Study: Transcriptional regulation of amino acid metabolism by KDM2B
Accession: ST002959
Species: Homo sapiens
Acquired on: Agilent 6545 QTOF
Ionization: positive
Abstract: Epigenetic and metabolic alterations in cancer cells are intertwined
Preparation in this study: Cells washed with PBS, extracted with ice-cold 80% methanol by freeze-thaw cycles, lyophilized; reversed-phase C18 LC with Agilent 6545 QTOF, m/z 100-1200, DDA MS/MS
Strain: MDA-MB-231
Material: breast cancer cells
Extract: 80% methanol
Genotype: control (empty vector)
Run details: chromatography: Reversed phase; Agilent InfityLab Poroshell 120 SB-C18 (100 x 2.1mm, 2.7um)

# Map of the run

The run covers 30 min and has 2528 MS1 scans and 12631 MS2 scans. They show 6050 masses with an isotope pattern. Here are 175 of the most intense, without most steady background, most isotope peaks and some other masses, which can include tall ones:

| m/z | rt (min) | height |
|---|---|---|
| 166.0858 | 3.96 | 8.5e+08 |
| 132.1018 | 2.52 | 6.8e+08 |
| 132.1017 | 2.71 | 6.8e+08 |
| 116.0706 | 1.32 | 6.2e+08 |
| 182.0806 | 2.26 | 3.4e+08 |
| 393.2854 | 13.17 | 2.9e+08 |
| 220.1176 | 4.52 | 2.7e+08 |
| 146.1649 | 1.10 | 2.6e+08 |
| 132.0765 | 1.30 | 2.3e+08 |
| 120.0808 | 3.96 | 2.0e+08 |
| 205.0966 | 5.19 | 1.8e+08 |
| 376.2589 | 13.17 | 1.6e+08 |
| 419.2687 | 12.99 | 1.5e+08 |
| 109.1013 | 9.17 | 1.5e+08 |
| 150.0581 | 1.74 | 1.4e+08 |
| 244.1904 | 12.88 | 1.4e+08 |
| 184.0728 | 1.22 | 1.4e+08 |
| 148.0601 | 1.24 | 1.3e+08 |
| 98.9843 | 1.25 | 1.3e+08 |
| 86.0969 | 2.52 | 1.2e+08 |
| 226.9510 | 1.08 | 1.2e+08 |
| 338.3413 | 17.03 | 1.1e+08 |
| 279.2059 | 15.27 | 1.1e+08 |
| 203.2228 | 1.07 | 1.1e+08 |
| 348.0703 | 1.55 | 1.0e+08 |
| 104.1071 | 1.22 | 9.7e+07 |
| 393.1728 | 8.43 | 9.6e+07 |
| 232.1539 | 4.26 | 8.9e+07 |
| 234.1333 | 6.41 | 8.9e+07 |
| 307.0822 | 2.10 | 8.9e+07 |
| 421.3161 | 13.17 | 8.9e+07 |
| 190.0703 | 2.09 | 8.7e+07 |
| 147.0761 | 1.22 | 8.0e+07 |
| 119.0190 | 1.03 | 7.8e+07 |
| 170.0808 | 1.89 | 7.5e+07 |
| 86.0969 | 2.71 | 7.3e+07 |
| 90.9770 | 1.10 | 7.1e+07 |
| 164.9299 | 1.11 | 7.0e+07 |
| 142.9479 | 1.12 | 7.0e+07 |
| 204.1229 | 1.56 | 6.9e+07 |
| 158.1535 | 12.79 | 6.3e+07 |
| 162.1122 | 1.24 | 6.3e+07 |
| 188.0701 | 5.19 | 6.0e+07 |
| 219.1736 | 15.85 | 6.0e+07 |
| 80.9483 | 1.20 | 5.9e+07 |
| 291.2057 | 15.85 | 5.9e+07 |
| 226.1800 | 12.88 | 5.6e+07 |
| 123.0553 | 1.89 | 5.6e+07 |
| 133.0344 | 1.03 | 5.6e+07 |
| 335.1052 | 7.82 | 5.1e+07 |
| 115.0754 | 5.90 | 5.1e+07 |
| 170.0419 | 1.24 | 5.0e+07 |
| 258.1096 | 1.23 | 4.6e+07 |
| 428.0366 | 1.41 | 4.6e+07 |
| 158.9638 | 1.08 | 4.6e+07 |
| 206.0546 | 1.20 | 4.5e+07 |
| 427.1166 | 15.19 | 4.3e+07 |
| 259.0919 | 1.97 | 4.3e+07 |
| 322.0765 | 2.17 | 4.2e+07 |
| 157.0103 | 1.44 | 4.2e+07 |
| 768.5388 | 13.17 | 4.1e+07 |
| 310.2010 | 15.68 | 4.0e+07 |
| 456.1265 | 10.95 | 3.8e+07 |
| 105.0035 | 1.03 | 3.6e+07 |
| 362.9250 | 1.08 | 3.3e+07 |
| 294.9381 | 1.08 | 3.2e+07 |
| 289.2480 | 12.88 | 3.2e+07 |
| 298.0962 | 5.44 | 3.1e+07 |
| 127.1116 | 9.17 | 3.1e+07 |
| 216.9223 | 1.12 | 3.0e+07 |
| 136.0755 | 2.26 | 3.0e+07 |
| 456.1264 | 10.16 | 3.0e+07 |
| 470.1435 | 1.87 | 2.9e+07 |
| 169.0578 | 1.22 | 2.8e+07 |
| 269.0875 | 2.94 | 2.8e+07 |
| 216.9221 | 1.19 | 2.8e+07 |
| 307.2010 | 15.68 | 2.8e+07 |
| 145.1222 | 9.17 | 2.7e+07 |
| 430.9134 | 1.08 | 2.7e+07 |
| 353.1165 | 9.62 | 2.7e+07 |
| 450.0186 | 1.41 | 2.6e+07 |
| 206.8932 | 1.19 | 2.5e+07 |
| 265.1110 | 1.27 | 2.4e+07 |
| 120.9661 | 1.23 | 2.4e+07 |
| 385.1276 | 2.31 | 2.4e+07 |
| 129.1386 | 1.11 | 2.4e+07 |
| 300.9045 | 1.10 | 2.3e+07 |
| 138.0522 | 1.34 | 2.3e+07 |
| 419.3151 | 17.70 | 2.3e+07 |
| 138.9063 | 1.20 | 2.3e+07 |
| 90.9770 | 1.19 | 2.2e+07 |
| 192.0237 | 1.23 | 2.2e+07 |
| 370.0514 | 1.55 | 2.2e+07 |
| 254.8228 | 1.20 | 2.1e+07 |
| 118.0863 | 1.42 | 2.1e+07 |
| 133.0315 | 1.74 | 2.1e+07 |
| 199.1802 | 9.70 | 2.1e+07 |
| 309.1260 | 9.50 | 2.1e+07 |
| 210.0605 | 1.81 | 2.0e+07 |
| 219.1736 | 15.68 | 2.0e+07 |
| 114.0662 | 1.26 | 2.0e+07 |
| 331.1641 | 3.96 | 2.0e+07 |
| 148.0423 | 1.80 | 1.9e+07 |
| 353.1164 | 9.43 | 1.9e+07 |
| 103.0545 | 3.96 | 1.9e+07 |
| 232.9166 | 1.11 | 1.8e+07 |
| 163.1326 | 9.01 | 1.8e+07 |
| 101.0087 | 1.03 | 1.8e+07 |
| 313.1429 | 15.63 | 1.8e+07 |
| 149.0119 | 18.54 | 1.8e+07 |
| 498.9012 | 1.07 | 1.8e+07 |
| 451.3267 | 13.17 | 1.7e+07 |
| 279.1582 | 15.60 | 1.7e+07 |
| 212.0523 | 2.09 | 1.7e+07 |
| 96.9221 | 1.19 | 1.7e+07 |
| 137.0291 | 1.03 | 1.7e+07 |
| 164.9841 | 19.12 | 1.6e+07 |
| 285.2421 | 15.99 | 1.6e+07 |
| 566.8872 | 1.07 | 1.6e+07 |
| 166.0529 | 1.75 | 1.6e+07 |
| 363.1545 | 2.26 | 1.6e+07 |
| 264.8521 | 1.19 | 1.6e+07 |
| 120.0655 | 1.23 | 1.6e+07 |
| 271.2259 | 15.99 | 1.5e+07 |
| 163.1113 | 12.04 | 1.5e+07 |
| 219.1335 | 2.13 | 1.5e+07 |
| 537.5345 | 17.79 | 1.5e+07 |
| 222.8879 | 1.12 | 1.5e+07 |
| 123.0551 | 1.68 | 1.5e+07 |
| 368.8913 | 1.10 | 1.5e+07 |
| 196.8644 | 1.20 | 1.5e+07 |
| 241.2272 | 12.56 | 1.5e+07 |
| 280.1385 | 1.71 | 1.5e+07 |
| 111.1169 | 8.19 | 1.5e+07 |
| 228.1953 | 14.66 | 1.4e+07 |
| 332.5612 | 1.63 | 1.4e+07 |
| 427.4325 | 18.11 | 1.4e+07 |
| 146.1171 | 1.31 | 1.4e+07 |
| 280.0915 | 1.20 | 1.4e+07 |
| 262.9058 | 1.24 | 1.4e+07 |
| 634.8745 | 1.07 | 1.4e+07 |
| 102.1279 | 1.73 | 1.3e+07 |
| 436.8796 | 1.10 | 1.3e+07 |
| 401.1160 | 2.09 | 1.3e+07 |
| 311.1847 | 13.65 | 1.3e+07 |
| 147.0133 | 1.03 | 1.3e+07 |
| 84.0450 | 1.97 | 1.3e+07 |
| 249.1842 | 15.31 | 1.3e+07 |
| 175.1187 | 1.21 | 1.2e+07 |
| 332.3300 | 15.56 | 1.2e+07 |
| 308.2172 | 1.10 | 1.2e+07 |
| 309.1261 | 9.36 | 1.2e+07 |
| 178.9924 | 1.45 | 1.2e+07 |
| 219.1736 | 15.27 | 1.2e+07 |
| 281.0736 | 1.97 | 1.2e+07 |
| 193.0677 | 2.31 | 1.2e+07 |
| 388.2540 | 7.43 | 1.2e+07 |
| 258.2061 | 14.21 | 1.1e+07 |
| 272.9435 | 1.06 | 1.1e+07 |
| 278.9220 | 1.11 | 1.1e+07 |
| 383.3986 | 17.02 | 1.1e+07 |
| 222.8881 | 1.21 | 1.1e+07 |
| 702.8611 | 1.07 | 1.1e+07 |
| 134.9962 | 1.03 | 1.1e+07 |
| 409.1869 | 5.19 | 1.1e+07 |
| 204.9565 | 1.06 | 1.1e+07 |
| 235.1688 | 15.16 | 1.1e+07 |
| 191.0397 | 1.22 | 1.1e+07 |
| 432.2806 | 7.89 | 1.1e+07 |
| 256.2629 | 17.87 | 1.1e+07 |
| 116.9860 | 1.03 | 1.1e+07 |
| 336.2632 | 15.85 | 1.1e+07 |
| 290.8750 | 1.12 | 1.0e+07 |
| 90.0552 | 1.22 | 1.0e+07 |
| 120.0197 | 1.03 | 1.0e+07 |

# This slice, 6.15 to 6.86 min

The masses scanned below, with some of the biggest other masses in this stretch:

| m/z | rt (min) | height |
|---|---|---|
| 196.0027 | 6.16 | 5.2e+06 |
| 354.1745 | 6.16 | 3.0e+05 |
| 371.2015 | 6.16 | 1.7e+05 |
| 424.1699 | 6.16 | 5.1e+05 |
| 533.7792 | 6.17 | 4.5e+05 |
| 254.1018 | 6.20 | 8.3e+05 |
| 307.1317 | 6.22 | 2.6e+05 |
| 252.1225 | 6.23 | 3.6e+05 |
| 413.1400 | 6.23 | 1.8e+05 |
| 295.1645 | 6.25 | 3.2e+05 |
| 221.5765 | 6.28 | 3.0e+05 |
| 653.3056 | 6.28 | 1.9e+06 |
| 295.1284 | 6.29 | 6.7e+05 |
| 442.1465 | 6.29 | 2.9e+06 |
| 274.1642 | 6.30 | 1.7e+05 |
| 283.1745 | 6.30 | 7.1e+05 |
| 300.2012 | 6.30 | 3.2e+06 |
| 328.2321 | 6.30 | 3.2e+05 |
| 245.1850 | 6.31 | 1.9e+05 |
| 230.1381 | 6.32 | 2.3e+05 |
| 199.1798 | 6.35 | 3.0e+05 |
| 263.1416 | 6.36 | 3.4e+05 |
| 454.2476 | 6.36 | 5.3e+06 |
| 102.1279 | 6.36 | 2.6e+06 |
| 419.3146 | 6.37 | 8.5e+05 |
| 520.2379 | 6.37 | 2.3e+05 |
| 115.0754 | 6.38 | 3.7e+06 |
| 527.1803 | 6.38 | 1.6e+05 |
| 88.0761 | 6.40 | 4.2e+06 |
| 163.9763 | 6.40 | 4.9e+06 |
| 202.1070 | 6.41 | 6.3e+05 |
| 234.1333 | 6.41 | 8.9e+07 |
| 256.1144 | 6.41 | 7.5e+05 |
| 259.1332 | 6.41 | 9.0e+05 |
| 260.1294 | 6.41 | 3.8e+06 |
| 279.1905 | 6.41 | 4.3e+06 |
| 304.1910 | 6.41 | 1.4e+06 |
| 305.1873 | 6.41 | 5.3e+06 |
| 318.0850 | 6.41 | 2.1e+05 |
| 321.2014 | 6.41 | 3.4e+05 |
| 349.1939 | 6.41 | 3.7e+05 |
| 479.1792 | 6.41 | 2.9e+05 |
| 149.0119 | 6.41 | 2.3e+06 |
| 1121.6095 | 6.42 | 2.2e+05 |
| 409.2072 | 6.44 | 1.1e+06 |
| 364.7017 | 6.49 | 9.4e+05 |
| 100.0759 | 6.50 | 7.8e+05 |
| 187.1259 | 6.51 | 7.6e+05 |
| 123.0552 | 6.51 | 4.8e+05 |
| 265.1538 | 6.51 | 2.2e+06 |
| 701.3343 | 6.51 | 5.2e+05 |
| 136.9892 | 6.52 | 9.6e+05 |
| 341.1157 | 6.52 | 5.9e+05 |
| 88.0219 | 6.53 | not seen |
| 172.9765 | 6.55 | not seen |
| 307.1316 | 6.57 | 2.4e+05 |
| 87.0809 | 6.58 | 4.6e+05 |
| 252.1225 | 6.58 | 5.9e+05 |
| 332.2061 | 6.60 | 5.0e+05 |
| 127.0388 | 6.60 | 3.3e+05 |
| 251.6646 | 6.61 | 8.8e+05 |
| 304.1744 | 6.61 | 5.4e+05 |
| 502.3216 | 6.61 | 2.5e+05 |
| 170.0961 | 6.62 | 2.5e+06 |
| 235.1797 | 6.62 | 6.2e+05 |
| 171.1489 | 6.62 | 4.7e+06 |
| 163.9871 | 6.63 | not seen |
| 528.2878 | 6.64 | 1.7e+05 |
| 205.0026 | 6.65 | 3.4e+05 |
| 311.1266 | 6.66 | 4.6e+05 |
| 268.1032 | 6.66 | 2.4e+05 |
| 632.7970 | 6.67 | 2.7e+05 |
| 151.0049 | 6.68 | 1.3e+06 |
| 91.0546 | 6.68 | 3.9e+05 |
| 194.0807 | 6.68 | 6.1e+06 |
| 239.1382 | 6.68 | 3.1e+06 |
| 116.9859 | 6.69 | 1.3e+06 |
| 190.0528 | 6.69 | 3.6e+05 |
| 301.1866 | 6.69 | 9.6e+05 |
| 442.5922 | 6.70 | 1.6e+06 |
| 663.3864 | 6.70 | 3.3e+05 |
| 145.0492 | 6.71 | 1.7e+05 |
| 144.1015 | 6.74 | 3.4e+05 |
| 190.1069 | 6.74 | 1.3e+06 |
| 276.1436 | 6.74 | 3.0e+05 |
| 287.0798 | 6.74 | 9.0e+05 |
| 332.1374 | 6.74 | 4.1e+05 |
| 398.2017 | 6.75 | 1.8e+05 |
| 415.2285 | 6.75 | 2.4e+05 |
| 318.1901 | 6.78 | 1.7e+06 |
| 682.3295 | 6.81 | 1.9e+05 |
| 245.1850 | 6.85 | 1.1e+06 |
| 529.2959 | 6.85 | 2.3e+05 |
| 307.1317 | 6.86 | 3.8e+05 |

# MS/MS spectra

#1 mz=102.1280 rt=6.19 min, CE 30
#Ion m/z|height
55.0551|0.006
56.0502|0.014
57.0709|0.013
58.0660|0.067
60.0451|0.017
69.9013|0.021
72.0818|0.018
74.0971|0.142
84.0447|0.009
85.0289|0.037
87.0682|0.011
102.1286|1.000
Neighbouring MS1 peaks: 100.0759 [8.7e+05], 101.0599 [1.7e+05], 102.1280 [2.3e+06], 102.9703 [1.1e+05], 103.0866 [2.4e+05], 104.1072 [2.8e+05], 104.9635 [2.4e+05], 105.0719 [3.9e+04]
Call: Likely formula C6H15N ([M+H]+, ion C6H16N+). Likely class: Organonitrogen compounds.
Structure candidates for C6H15N [M+H]+, most likely first: Triethylamine, CCN(CC)CC 51% | hexylamine, CCCCCCN 5% | other 44%

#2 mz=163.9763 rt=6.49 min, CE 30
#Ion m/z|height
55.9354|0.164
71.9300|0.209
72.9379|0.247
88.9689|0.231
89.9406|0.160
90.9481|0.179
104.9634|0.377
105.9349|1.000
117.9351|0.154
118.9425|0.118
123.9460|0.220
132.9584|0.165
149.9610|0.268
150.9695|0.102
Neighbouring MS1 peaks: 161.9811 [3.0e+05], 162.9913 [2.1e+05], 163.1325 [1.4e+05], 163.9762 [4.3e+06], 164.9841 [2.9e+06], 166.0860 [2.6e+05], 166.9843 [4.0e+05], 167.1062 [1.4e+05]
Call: Reads as inorganic or metal-containing ion.

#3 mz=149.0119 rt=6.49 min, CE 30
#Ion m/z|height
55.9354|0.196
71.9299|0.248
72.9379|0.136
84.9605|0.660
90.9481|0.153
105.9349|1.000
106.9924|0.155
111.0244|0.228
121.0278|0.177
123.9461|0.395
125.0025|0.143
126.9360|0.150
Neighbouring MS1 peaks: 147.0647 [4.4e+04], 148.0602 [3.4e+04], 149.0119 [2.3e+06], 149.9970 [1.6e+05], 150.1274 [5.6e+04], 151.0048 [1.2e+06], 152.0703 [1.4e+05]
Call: Reads as inorganic or metal-containing ion.

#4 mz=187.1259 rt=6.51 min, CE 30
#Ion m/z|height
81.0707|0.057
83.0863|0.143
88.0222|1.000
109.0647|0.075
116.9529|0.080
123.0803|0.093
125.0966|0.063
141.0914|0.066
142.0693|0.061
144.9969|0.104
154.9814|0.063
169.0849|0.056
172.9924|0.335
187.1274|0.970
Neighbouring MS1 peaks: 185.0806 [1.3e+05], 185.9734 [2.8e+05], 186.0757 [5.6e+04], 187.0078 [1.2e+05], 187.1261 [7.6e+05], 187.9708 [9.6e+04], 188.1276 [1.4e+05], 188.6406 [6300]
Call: Likely formula C9H18N2S ([M+H]+, ion C9H19N2S+).
Structure candidates for C9H18N2S [M+H]+, most likely first: 3-cyclohexyl-1,1-dimethylthiourea, CN(C)C(=S)NC1CCCCC1 45% | other 55%

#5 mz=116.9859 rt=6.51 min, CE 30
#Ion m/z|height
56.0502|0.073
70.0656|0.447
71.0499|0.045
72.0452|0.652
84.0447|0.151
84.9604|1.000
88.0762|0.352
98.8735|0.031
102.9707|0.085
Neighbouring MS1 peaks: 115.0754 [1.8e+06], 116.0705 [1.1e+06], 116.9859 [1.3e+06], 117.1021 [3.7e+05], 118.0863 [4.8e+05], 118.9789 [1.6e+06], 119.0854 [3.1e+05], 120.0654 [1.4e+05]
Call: Losses from the precursor: CH4O to 84.9604.

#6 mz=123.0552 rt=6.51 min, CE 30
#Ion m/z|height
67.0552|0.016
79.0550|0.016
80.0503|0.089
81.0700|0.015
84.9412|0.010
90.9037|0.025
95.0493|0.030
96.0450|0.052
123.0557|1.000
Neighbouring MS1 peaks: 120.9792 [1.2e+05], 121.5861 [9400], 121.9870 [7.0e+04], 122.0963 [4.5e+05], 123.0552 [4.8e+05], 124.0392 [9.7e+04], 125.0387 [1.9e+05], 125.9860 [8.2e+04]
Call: Likely Nicotinamide, NC(=O)c1cccnc1 or a close isomer (C6H6N2O, [M+H]+). Likely class: Pyridines and derivatives.
Structure candidates for C6H6N2O [M+H]+, most likely first: Nicotinamide, NC(=O)c1cccnc1 44% | Isonicotinamide, NC(=O)c1ccncc1 5% | other 51%

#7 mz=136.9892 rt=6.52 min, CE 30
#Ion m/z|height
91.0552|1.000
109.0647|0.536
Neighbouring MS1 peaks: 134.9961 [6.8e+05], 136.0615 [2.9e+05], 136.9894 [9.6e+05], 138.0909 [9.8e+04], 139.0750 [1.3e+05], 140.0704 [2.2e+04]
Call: Likely iron adduct ion: FeC2H9O3+. This scan alone may not settle the call.

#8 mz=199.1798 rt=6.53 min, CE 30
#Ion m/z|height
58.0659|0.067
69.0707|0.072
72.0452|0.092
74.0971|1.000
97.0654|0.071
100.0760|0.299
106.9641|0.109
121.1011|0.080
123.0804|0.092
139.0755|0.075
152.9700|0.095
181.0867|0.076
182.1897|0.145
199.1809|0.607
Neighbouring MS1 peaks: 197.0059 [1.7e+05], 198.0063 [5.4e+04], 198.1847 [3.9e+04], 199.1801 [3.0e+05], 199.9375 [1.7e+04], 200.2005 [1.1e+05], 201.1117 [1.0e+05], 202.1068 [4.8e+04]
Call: Likely formula C11H22N2O ([M+H]+, ion C11H23N2O+). Likely class: Organic carbonic acids and derivatives.
Structure candidates for C11H22N2O [M+H]+, most likely first: 3-cyclohexyl-1,1-diethylurea, CCN(CC)C(=O)NC1CCCCC1 42% | 3-(cyclopentylmethyl)-1,1-diethylurea, CCN(CC)C(=O)NCC1CCCC1 6% | other 52%

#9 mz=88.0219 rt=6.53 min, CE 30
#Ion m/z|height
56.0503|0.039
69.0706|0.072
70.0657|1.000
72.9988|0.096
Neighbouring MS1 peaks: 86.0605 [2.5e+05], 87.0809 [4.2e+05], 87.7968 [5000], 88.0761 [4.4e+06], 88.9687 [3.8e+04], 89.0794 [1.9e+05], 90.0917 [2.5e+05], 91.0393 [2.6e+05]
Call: Unassigned.

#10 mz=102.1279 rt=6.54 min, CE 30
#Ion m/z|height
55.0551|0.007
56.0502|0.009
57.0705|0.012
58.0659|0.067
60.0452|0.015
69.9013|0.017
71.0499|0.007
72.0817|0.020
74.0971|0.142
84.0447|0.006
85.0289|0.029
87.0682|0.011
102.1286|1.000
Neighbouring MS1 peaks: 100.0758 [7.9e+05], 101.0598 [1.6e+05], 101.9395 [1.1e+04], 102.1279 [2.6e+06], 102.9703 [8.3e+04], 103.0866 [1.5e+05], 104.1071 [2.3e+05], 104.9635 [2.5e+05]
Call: Tentatively Triethylamine, CCN(CC)CC (C6H15N, [M+H]+). Likely class: Organonitrogen compounds.
Structure candidates for C6H15N [M+H]+, most likely first: Triethylamine, CCN(CC)CC 54% | other 46%

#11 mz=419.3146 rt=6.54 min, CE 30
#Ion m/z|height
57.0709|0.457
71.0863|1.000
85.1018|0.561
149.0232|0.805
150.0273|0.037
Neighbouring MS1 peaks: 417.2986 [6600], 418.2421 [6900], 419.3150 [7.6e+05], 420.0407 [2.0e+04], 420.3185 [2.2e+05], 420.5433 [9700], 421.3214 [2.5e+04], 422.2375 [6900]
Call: Fragments with one fitting formula: 85.1018 C6H13+, 71.0863 C5H11+.

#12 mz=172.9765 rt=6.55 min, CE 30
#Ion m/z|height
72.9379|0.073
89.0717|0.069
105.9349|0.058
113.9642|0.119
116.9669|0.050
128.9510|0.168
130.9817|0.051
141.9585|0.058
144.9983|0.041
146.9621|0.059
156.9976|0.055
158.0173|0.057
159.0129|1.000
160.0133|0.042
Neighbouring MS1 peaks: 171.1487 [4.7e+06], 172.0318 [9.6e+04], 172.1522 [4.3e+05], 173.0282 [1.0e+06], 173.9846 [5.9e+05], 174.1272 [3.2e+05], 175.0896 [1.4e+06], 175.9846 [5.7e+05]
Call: Reads as inorganic or metal-containing ion.

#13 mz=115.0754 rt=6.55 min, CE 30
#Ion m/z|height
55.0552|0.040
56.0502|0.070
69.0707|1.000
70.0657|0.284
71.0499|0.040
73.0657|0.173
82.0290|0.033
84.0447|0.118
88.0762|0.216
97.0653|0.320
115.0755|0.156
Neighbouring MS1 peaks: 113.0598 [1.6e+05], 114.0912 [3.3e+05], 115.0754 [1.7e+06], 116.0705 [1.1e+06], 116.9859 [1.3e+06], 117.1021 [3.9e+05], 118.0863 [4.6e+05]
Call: Losses from the precursor: H2O to 97.0653, C2H2O to 73.0657, CH2O2 to 69.0707. Fragments with one fitting formula: 97.0653 C6H9O+, 84.0447 C4H6NO+, 70.0657 C4H8N+, 56.0502 C3H6N+. Often a marker: 70.0657 (proline immonium); isomers are possible.

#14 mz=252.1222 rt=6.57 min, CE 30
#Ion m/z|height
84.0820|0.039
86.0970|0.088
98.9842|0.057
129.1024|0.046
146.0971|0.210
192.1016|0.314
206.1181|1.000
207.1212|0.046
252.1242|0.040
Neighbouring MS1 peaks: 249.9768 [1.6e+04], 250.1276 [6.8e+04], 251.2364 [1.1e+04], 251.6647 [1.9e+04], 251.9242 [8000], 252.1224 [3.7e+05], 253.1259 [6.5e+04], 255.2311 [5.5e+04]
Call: Likely formula C13H17NO4 ([M+H]+, ion C13H18NO4+). Likely class: Carboxylic acids and derivatives.
Structure candidates for C13H17NO4 [M+H]+, most likely first: COC(=O)C(C)NC(Cc1ccccc1)C(=O)O (in silico) 10% | 1-methyl hydrogen 3-phenyl-2(s),2'(s)-iminodipropionate, COC(=O)C(Cc1ccccc1)NC(C)C(=O)O 8% | CC(CC(=O)O)NC(Cc1ccccc1)C(=O)O (in silico) 4% | other 78%

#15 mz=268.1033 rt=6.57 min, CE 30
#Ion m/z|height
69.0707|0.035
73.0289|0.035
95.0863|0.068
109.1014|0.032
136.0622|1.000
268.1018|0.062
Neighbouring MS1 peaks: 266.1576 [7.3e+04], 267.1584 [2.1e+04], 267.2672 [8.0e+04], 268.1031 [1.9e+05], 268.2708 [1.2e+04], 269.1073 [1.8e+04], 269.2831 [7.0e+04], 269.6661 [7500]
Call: Likely Adenosine, Nc1ncnc2c1ncn2C1OC(CO)C(O)C1O or a close isomer (C10H13N5O4, [M+H]+). Likely class: Purine nucleosides.
Structure candidates for C10H13N5O4 [M+H]+, most likely first: Adenosine, Nc1ncnc2c1ncn2C1OC(CO)C(O)C1O 40% | other 60%

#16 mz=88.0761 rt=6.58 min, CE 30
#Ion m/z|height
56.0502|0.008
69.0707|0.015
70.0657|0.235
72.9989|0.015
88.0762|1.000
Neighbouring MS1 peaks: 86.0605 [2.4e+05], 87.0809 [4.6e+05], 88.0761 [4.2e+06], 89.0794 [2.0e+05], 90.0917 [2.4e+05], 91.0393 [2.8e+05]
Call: Ion formula C4H10NO+; adduct and structure open.
Structure candidates, most likely first: Diethanolamine, OCCNCCO as [M+H-H2O]+ 28% | 1,2-dimethylaziridin-2-ol, CN1CC1(C)O as [M+H]+ 5% | 2-(1-Aziridinyl)ethanol, OCCN1CC1 as [M+H]+ 4% | other 63%

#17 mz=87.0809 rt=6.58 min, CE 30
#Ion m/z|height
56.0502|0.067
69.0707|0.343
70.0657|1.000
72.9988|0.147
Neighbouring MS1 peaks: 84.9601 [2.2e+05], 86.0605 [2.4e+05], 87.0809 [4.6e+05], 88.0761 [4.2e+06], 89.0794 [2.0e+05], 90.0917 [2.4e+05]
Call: Losses from the precursor: H2O to 69.0707. Fragments with one fitting formula: 69.0707 C5H9+, 56.0502 C3H6N+.

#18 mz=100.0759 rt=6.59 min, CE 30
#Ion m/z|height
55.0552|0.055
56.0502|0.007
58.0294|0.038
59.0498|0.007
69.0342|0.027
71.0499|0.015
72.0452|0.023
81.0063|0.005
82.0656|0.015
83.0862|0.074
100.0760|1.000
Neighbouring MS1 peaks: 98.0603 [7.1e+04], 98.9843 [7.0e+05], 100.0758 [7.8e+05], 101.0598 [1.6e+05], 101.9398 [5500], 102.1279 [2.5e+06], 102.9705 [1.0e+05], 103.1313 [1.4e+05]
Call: Ion formula probably C5H10NO+.

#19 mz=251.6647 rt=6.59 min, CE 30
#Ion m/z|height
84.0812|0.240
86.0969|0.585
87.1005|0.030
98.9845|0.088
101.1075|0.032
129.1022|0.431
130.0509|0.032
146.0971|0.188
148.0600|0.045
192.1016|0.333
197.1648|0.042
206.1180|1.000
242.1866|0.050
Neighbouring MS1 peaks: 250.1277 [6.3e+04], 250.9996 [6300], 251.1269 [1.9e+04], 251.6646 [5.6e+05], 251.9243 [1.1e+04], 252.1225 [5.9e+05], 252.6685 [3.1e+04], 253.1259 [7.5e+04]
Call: Not annotated. The spectrum may be mixed.

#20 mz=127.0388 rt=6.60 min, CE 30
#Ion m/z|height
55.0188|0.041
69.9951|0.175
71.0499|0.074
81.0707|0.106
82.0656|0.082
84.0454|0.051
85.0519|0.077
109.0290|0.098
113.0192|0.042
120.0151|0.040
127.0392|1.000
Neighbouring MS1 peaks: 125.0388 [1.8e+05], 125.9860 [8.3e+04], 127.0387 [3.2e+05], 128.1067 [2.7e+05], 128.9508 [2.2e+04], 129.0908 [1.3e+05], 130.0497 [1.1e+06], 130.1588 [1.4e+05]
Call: Ion formula probably C6H7O3+.

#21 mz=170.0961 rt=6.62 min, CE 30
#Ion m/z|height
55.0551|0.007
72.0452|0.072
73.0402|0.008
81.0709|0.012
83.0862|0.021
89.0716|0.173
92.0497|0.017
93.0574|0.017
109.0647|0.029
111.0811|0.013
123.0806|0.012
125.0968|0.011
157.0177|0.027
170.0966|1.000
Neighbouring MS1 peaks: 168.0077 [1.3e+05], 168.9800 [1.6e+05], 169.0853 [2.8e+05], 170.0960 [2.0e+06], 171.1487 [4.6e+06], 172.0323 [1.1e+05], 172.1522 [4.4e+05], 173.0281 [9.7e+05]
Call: Fragment formulas: 92.0497 C6H6N+, 81.0709 C6H9+, 55.0551 C4H7+. Ion formula C12H12N+; adduct and structure open.

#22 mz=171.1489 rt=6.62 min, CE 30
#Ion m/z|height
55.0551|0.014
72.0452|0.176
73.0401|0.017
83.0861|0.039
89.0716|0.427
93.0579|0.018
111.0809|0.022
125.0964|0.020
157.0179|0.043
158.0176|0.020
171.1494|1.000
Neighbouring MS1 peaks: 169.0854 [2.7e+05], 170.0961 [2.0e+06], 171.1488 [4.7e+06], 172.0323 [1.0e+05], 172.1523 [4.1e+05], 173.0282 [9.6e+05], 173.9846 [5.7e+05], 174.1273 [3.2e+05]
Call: Assigned product ions: 89.0716 C3H9N2O+, 72.0452 C3H6NO+. Tentatively 3-Cyclohexyl-1,1-dimethylurea, CN(C)C(=O)NC1CCCCC1 (C9H18N2O, [M+H]+).
Structure candidates for C9H18N2O [M+H]+, most likely first: 3-Cyclohexyl-1,1-dimethylurea, CN(C)C(=O)NC1CCCCC1 65% | other 35%

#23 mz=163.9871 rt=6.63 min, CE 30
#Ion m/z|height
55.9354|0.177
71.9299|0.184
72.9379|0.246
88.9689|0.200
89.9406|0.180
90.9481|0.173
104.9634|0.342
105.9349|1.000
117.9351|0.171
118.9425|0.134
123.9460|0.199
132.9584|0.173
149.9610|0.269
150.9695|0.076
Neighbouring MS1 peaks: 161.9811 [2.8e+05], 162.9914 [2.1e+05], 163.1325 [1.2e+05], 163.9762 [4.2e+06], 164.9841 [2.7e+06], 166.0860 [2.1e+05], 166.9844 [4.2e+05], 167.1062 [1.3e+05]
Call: Reads as inorganic or metal-containing ion.

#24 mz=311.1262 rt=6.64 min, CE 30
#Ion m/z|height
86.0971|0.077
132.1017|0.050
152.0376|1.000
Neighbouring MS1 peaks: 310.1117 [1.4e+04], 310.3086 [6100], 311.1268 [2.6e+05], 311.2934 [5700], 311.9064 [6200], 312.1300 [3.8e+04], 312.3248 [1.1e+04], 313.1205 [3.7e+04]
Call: Likely formula C11H22N2O6S ([M+H]+, ion C11H23N2O6S+). Likely class: Carboxylic acids and derivatives.

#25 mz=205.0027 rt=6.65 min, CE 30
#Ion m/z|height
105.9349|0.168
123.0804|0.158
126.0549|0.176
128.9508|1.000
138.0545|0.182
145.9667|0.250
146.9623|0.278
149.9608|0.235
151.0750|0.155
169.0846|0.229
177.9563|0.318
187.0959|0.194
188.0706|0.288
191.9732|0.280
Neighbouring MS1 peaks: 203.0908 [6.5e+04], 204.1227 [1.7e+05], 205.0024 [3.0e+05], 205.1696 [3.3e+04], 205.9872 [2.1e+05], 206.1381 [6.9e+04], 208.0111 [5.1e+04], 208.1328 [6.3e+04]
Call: Reads as inorganic or metal-containing ion.

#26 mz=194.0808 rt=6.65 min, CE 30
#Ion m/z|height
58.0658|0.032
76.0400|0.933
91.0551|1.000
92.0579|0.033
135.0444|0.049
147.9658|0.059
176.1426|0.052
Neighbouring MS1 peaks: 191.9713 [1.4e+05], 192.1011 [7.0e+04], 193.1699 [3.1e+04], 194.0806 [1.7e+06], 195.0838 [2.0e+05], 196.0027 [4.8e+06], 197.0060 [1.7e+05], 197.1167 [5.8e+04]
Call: Ion formula C10H12NO3+; adduct and structure open. Likely class: Carboxylic acids and derivatives.

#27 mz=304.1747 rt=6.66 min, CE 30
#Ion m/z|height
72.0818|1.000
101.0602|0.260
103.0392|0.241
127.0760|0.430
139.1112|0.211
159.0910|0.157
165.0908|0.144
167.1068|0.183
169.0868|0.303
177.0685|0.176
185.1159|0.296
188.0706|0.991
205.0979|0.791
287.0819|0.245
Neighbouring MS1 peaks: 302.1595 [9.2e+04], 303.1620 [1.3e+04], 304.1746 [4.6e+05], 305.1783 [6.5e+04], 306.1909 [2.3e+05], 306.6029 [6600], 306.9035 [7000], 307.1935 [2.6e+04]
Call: Assigned product ions: 188.0706 C11H10NO2+, 169.0868 C9H13O3+, 127.0760 C7H11O2+. Ion formula probably C14H26NO6+.

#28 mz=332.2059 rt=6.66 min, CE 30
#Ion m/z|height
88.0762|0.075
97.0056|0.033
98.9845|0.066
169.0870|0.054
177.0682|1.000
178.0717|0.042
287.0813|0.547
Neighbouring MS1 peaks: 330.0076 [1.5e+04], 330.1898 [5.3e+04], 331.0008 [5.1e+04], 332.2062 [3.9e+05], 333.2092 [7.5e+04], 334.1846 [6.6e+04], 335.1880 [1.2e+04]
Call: Fragments with one fitting formula: 169.0870 C9H13O3+, 88.0762 C4H10NO+.

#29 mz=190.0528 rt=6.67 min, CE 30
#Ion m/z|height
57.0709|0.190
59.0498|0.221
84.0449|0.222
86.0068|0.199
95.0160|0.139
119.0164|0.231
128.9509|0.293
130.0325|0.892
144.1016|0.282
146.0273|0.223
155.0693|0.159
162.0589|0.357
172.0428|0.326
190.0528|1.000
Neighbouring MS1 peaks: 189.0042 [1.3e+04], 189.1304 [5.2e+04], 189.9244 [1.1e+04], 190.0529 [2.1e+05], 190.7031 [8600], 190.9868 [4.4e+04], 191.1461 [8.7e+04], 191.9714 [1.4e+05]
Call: Fragment formulas: 172.0428 C7H10NO2S+, 162.0589 C6H12NO2S+, 146.0273 C5H8NO2S+, 130.0325 C5H8NOS+, 119.0164 C4H7O2S+, 84.0449 C4H6NO+. Ion formula probably C7H12NO3S+.

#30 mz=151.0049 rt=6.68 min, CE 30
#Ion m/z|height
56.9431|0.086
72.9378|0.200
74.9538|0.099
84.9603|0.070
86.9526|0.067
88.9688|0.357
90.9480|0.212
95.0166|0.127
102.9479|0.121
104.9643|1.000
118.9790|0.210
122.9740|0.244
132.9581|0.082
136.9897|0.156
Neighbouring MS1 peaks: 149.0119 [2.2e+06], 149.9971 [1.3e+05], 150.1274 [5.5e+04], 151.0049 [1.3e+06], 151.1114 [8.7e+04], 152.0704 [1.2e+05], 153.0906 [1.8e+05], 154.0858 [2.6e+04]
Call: Reads as inorganic or metal-containing ion.

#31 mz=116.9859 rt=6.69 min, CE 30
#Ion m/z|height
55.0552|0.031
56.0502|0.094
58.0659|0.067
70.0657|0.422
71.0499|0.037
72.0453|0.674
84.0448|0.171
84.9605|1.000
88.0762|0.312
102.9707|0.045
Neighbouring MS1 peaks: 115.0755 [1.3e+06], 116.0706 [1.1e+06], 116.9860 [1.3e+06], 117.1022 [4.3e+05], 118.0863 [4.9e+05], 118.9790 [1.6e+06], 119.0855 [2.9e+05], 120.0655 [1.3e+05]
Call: Losses from the precursor: CH4O to 84.9605.

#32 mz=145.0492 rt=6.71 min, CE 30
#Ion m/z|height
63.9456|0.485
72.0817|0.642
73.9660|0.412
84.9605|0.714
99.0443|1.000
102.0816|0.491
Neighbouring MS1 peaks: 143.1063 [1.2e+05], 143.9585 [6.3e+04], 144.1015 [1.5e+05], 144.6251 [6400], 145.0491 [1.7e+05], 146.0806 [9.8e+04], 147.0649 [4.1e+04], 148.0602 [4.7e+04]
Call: Ion formula C6H9O4+; adduct and structure open. May be an in-source fragment. Much of the strong signal is not assigned to this ion.

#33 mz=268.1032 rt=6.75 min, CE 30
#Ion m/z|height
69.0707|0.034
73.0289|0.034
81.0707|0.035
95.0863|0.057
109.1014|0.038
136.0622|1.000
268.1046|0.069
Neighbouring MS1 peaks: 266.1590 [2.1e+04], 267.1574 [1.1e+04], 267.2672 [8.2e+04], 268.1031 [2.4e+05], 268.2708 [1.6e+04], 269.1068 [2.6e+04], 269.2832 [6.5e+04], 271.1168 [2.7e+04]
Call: Likely Adenosine, Nc1ncnc2c1ncn2C1OC(CO)C(O)C1O or a close isomer (C10H13N5O4, [M+H]+). Likely class: Purine nucleosides.
Structure candidates for C10H13N5O4 [M+H]+, most likely first: Adenosine, Nc1ncnc2c1ncn2C1OC(CO)C(O)C1O 40% | other 60%

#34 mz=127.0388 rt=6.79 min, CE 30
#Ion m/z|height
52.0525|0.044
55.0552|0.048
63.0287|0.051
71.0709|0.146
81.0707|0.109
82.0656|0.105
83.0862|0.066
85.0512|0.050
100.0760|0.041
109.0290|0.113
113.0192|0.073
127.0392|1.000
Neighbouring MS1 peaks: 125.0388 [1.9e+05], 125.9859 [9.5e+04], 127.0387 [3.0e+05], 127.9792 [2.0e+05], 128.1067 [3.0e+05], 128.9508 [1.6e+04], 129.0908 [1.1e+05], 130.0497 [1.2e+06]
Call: Assigned product ions: 109.0290 C6H5O2+, 55.0552 C4H7+. Ion formula probably C6H7O3+.

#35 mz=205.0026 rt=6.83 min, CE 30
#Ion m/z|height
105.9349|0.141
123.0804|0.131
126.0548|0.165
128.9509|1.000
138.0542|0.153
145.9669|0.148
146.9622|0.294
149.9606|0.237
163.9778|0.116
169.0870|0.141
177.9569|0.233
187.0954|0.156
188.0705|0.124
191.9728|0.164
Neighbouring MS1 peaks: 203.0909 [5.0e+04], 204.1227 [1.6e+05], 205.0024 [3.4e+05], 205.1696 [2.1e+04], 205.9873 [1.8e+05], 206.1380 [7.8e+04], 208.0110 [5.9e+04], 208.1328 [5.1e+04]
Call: Reads as inorganic or metal-containing ion.

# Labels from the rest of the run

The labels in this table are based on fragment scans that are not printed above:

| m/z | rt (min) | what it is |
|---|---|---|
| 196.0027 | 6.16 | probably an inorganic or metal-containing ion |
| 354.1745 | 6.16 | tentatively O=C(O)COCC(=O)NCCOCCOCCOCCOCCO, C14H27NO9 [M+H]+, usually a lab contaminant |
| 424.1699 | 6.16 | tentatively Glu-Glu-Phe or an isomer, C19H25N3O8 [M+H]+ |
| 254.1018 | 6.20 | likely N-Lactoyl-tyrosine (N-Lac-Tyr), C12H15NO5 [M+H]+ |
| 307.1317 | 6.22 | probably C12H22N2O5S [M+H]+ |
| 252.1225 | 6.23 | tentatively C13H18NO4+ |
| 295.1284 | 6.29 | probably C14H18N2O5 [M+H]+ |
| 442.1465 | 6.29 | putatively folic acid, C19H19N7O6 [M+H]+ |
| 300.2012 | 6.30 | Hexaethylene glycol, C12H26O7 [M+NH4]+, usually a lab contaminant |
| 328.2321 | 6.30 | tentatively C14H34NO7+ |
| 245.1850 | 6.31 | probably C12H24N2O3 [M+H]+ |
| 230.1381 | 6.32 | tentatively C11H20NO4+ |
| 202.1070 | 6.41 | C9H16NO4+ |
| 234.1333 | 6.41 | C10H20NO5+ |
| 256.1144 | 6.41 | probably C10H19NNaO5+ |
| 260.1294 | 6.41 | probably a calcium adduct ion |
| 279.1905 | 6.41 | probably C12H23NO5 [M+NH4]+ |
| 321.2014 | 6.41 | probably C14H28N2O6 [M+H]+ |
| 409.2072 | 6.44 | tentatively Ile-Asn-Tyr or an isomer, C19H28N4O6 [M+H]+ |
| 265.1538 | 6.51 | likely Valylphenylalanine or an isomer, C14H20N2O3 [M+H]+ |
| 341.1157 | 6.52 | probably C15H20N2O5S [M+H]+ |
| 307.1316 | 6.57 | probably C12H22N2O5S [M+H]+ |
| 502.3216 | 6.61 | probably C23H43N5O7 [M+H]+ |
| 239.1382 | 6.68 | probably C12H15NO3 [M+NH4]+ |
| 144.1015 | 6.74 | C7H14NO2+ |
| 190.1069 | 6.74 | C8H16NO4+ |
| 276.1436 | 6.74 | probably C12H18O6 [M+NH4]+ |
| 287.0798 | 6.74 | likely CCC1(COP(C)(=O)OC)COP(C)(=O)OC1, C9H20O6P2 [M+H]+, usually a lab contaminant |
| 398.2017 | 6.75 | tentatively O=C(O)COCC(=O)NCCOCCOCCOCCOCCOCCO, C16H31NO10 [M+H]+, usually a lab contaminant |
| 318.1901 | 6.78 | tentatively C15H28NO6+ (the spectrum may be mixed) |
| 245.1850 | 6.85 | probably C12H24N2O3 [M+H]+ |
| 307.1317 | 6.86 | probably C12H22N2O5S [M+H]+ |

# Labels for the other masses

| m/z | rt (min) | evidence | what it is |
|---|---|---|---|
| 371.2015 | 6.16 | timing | probably [M+NH4]+ of the molecule that gives 354.1745 (tentatively O=C(O)COCC(=O)NCCOCCOCCOCCOCCO), usually a lab contaminant |
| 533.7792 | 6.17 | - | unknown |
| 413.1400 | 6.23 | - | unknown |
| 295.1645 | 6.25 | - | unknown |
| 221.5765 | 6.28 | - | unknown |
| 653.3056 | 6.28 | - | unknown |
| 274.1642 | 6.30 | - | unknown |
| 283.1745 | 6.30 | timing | probably [M+H]+ of the molecule that gives 300.2012 (Hexaethylene glycol), usually a lab contaminant |
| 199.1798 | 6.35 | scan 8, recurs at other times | probably C11H22N2O [M+H]+ (perhaps background, or a peak's tail) |
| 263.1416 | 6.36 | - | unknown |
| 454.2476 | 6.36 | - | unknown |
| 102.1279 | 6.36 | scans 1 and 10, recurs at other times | tentatively Triethylamine, C6H15N [M+H]+, usually a lab contaminant (perhaps background, or a peak's tail) |
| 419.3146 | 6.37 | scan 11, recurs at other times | unknown (perhaps background, or a peak's tail) |
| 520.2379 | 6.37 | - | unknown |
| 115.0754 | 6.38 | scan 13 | unknown |
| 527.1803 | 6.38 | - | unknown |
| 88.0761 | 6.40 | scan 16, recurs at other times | C4H10NO+ (perhaps background, or a peak's tail) |
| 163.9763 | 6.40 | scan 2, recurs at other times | probably an inorganic or metal-containing ion (perhaps background, or a peak's tail) |
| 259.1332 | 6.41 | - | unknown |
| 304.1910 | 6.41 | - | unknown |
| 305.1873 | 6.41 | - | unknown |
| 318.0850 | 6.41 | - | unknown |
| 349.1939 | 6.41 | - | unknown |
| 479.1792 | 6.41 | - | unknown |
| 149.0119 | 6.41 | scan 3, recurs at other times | probably an inorganic or metal-containing ion (perhaps background, or a peak's tail) |
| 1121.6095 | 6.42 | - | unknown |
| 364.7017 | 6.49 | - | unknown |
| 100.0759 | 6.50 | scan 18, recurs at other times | tentatively C5H10NO+ (perhaps background, or a peak's tail) |
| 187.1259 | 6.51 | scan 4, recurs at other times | probably C9H18N2S [M+H]+ (perhaps background, or a peak's tail) |
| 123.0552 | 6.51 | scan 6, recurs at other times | likely Nicotinamide or an isomer, C6H6N2O [M+H]+ (perhaps background, or a peak's tail) |
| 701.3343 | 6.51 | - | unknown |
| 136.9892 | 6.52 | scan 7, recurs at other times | probably an iron adduct ion (perhaps background, or a peak's tail) |
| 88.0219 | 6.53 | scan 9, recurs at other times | unknown (perhaps background, or a peak's tail) |
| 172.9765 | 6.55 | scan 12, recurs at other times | probably an inorganic or metal-containing ion (not in the survey scan, so doubtful) (perhaps background, or a peak's tail) |
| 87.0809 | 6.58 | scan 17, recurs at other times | unknown (perhaps background, or a peak's tail) |
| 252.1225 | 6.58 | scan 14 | probably C13H17NO4 [M+H]+ |
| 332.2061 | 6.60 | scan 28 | unknown |
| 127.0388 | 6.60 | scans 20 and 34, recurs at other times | tentatively C6H7O3+ (perhaps background, or a peak's tail) |
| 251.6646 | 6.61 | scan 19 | unknown |
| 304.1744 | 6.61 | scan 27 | tentatively C14H26NO6+ |
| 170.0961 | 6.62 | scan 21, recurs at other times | probably C12H12N+ (perhaps background, or a peak's tail) |
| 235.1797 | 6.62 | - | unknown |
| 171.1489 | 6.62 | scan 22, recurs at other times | tentatively 3-Cyclohexyl-1,1-dimethylurea, C9H18N2O [M+H]+ (perhaps background, or a peak's tail) |
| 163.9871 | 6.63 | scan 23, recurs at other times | probably an inorganic or metal-containing ion (not in the survey scan, so doubtful) (perhaps background, or a peak's tail) |
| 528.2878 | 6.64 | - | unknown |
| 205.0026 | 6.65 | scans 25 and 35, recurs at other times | probably an inorganic or metal-containing ion (perhaps background, or a peak's tail) |
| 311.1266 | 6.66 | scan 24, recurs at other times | probably C11H22N2O6S [M+H]+ (perhaps background, or a peak's tail) |
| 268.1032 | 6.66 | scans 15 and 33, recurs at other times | likely Adenosine or an isomer, C10H13N5O4 [M+H]+ (perhaps background, or a peak's tail) |
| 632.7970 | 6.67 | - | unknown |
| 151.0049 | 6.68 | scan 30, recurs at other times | probably an inorganic or metal-containing ion (perhaps background, or a peak's tail) |
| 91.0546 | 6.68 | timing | probably an in-source fragment of the molecule that gives 194.0807 (C10H12NO3+) |
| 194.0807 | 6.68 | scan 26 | C10H12NO3+ |
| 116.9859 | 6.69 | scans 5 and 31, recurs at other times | unknown (perhaps background, or a peak's tail) |
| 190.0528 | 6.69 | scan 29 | tentatively C7H12NO3S+ |
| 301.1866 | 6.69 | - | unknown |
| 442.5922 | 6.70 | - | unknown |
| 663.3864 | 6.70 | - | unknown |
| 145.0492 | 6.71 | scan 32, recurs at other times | probably C6H9O4+ (the spectrum may be mixed) (perhaps background, or a peak's tail) |
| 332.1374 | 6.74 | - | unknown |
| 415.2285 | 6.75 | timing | probably [M+NH4]+ of the molecule that gives 398.2017 (tentatively O=C(O)COCC(=O)NCCOCCOCCOCCOCCOCCO), usually a lab contaminant |
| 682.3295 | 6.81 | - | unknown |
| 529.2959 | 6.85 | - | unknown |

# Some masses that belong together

- At 6.16 min, 2 masses probably come from one molecule, tentatively O=C(O)COCC(=O)NCCOCCOCCOCCOCCO (C14H27NO9), usually a lab contaminant: 354.1745 [M+H]+ and 371.2015 [M+NH4]+.
- At 6.30 min, 2 masses probably come from one molecule, Hexaethylene glycol (C12H26O7), usually a lab contaminant: 300.2012 [M+NH4]+ and 283.1745 [M+H]+.
- At 6.75 min, 2 masses probably come from one molecule, tentatively O=C(O)COCC(=O)NCCOCCOCCOCCOCCOCCO (C16H31NO10), usually a lab contaminant: 398.2017 [M+H]+ and 415.2285 [M+NH4]+.